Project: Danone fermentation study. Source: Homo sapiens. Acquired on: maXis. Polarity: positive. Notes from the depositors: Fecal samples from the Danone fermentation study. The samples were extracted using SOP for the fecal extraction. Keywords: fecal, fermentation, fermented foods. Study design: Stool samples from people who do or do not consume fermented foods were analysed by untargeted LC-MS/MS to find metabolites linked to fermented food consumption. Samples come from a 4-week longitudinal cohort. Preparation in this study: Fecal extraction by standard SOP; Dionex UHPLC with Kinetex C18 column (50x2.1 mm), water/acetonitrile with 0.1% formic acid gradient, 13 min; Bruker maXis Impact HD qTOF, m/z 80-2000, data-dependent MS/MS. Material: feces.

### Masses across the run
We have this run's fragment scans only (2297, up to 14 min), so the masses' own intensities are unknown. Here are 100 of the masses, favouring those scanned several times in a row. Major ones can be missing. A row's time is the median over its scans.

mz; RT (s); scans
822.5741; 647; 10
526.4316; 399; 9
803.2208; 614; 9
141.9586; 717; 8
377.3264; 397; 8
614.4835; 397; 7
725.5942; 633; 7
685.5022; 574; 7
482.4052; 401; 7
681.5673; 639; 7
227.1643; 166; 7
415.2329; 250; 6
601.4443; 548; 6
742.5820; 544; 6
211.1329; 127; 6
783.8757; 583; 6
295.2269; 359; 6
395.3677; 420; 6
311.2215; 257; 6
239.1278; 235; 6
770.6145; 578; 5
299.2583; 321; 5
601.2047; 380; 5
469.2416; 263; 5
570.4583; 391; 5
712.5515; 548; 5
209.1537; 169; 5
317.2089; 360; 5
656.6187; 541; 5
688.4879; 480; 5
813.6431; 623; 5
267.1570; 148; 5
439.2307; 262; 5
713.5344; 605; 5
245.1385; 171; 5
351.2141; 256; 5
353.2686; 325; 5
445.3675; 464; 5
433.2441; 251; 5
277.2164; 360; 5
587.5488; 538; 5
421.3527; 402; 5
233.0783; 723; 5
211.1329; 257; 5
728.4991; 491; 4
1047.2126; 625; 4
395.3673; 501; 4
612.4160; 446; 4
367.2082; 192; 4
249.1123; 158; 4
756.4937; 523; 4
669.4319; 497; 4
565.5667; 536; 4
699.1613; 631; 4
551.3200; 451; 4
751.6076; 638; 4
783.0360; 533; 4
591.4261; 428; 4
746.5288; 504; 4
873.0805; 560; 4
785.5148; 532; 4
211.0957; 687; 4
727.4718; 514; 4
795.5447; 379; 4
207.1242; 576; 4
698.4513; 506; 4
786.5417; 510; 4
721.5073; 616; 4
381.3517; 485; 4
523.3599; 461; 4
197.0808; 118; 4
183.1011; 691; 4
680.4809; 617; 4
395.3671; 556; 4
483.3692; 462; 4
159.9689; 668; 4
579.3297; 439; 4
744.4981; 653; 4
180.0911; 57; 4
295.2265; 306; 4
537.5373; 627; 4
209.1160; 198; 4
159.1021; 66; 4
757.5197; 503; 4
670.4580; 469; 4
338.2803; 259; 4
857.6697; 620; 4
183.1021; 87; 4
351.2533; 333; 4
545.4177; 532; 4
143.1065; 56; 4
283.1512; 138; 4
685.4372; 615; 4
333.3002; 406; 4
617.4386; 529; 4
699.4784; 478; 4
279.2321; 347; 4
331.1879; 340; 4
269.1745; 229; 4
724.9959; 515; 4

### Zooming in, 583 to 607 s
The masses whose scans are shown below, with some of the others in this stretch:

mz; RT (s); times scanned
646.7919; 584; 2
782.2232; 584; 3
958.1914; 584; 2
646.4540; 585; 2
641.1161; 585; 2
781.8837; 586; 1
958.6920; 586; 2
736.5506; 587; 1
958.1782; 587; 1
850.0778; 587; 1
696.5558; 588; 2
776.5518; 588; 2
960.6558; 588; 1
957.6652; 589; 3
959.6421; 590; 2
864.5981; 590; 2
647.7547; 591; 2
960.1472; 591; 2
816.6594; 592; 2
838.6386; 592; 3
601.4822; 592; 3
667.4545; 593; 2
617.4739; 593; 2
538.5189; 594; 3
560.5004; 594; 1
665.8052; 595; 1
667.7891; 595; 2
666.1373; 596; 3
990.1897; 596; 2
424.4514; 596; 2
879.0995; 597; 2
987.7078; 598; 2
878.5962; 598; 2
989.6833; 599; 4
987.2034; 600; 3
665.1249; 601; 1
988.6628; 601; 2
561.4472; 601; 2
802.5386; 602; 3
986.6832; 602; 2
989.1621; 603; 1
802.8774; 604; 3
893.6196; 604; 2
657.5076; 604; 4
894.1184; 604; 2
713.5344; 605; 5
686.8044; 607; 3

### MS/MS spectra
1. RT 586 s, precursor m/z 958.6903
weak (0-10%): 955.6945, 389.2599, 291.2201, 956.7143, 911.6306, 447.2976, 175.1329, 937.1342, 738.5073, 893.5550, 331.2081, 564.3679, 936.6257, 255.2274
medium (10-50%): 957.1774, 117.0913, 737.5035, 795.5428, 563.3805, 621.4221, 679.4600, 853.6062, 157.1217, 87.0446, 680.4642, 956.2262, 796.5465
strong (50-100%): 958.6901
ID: Low-mass fragments fit 117.0913 C6H13O2+, 87.0446 C4H7O2+.

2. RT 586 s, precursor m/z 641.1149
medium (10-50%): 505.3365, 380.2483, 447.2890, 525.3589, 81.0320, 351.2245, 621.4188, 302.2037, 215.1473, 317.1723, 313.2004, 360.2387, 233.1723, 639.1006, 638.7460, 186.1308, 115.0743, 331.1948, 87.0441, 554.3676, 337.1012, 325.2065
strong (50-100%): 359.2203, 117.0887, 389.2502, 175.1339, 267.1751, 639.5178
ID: Ion formula probably C30H25O16+. This scan alone may not settle the call. Much of the strong signal is not assigned to this ion.

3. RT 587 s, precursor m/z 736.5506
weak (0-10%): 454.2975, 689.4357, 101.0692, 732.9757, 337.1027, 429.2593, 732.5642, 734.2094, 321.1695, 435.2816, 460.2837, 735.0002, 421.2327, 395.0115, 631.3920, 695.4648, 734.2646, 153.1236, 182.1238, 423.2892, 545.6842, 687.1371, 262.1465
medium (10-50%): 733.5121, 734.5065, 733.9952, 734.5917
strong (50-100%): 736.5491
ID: Ion formula probably C44H75NNaO6+. Another ion of the same compound would help confirm this.

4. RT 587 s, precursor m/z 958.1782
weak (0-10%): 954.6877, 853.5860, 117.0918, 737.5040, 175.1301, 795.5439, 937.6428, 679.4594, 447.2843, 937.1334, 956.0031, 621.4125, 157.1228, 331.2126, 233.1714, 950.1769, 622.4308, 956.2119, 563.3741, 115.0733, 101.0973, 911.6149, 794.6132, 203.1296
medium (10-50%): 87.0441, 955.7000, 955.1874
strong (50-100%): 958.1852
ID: Low-mass fragments fit 157.1228 C9H17O2+, 87.0441 C4H7O2+.

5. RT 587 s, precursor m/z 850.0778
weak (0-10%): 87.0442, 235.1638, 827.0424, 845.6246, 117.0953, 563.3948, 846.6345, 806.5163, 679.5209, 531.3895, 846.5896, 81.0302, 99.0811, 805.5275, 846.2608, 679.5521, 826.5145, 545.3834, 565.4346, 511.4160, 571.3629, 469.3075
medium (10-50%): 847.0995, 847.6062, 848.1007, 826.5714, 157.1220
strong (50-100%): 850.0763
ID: Low-mass fragments fit 99.0811 C6H11O+, 87.0442 C4H7O2+.

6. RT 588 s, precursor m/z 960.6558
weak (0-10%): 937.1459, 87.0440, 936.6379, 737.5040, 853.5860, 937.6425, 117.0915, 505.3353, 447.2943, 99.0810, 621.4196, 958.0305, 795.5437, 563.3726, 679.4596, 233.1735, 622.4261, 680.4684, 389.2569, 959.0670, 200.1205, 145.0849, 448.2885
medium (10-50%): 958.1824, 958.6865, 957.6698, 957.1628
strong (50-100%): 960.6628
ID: Low-mass fragments fit 117.0915 C6H13O2+, 99.0810 C6H11O+, 87.0440 C4H7O2+.

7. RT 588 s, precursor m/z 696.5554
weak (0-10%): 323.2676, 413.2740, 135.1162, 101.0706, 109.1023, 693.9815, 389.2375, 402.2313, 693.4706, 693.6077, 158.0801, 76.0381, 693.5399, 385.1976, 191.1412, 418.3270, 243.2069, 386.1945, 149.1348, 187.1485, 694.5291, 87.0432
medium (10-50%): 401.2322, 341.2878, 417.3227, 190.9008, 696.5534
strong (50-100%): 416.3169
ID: C44H74NO5+; most likely C44H73NO5 as [M+H]+. No structure assigned. (p = 0.76).
Peaks:
  87.0432 C4H7O2+
  135.1162 C10H15+
  187.1485 C14H19+
  386.1945 C22H28NO5+
  401.2322 C24H33O5+
  416.3169 C26H42NO3+
  696.5534 C44H74NO5+ precursor
Candidates for C44H73NO5 [M+H]+, with the chance of each:
  CCCCCC=CCC=CCCCCCCCC(=O)OC1CCC2(C)C(CCC3C2CCC2(C)C(C(C)CCC(=O)NCC(=O)O)CCC32)C1 20%
  CCCCCC=CCC=CCCCCCCCC(=O)OC(COC(=O)CCCCCCCC=CCCCCCCCCO)Nc1ccccc1 (in silico) 4%
  other 76%

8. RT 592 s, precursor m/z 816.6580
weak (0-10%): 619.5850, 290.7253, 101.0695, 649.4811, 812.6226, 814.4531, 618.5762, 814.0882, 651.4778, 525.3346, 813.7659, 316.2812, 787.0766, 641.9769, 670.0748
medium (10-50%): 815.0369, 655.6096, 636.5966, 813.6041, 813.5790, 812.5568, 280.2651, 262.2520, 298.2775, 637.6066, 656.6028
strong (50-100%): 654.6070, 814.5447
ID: Ion formula probably C46H90NO10+. This scan alone may not settle the call.

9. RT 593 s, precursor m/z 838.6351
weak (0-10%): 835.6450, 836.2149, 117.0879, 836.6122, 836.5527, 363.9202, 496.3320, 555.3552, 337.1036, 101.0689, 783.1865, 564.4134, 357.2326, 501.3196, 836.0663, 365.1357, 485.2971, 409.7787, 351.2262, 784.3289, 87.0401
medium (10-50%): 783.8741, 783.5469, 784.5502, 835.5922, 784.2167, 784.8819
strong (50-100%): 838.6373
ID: Ion formula C46H89NNaO10+; adduct and structure open. Another ion of the same compound would help confirm this. Much of the strong signal is not assigned to this ion.

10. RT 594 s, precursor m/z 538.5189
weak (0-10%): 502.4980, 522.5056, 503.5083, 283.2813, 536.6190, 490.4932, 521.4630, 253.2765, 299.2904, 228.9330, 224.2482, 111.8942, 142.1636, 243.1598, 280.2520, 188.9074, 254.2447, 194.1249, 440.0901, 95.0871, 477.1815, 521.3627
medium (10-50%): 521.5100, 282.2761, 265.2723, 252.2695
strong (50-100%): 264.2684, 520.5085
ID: Cer 18:1;O2/16:0, C34H67NO3, [M+H]+ (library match). Belongs to ceramide.
Peaks:
  252.2695 C17H34N+
  264.2684 C18H34N+
  502.4980 C34H64NO+ (2 H2O lost)
  520.5085 C34H66NO2+ (H2O lost)

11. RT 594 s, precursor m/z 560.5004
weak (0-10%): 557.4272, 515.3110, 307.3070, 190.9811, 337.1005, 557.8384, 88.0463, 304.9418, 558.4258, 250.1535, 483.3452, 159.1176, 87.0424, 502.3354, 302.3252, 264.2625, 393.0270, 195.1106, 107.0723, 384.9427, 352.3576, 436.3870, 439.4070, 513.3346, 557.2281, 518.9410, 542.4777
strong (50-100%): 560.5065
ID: Elutes with scan 10, and the two masses fit one molecule, C34H67NO3, as [M+H]+ there and [M+Na]+ here. From this scan alone: Ion formula probably C36H66NO3+. This scan alone may not settle the call.

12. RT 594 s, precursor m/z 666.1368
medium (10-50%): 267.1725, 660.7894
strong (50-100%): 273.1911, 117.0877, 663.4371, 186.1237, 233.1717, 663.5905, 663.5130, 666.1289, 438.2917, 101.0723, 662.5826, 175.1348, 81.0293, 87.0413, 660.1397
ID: Likely inorganic or metal-containing ion. This scan alone may not settle the call. (p = 0.67)

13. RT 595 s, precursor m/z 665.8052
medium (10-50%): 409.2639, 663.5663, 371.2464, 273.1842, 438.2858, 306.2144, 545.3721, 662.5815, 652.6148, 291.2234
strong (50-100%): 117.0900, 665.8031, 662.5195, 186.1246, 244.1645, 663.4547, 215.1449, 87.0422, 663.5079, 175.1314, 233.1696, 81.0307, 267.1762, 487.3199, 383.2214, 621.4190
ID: Likely inorganic or metal-containing ion. This scan alone may not settle the call. (p = 0.78)

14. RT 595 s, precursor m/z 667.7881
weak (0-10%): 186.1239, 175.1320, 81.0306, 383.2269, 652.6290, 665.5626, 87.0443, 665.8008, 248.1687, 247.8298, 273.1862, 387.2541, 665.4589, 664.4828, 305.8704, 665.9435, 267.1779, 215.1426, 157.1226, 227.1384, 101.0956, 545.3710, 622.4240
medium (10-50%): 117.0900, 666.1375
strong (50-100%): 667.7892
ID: Likely inorganic or metal-containing ion. This scan alone may not settle the call. (p = 0.78)

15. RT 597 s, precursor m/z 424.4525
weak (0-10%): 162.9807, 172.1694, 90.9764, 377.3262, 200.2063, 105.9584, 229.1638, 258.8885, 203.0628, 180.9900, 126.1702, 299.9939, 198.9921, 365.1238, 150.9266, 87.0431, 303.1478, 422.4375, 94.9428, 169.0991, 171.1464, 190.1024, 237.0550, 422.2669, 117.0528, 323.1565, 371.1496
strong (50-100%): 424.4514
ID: Ion formula probably C28H58NO+. This scan alone may not settle the call.

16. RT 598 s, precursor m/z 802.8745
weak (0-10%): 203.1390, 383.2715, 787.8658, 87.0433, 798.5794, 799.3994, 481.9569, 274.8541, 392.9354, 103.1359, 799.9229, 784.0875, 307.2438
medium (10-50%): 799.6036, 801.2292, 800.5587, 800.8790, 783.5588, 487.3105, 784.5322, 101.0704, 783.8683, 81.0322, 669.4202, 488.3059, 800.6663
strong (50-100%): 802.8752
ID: Low-mass fragments fit 101.0704 C4H9N2O+, 87.0433 C4H7O2+.

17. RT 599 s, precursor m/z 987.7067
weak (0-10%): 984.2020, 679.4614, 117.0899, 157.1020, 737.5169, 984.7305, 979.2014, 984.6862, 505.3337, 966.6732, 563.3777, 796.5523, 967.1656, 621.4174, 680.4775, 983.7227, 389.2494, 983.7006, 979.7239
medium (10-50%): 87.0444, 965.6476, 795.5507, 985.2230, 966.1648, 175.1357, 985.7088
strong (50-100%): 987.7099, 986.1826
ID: Low-mass fragments fit 157.1020 C12H13+, 87.0444 C4H7O2+.

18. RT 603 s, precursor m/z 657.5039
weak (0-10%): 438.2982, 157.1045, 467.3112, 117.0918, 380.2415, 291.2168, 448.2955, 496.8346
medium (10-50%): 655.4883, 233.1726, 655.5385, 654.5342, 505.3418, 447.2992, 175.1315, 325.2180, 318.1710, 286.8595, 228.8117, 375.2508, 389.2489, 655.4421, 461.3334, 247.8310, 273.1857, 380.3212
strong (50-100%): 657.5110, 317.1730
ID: Low-mass fragments fit 117.0918 C6H13O2+.

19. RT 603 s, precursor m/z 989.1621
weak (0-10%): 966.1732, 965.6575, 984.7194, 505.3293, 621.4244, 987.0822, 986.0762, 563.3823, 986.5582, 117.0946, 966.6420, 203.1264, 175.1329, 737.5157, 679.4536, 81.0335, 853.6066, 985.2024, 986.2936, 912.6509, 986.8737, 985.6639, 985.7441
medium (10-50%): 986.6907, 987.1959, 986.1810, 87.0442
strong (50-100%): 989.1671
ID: Low-mass fragments fit 87.0442 C4H7O2+, 81.0335 C5H5O+.

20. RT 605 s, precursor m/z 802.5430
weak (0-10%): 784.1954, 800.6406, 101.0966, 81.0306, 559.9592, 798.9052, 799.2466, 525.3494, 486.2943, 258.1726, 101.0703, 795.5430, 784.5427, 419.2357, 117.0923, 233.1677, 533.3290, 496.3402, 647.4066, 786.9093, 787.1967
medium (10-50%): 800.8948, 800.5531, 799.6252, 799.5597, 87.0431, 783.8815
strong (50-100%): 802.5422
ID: Low-mass fragments fit 101.0966 C6H13O+, 101.0703 C4H9N2O+.

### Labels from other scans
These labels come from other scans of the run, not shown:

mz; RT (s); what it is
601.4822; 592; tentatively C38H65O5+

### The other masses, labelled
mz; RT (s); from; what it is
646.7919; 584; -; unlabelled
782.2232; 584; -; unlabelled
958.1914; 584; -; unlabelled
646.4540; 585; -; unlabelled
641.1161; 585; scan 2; tentatively C30H25O16+ (the spectrum may be mixed)
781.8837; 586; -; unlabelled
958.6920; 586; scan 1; unlabelled
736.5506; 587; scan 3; tentatively C44H75NNaO6+
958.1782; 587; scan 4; unlabelled
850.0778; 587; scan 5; unlabelled
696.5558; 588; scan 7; probably C44H73NO5 [M+H]+
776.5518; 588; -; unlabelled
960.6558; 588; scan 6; unlabelled
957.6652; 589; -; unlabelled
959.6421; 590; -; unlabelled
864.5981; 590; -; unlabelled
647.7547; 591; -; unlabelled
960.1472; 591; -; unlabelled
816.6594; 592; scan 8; tentatively C46H90NO10+
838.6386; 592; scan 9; probably C46H89NNaO10+ (the spectrum may be mixed)
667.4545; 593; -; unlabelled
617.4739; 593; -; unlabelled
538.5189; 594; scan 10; putatively Cer 18:1;O2/16:0, C34H67NO3 [M+H]+
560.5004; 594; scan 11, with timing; tentatively C36H66NO3+, though it may just be [M+Na]+ of the molecule that gives 538.5189 (putatively Cer 18:1;O2/16:0)
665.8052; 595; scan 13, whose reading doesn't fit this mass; unlabelled
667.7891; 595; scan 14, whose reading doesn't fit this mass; unlabelled
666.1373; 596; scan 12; probably an inorganic or metal-containing ion
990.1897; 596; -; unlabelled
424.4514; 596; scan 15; tentatively C28H58NO+
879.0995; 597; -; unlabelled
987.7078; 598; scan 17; unlabelled
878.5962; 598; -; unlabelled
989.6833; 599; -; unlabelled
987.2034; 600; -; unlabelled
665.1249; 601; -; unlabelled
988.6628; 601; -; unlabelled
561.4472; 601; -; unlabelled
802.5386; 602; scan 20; unlabelled
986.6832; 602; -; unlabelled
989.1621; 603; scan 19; unlabelled
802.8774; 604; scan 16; unlabelled
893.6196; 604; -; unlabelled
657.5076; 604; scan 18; unlabelled
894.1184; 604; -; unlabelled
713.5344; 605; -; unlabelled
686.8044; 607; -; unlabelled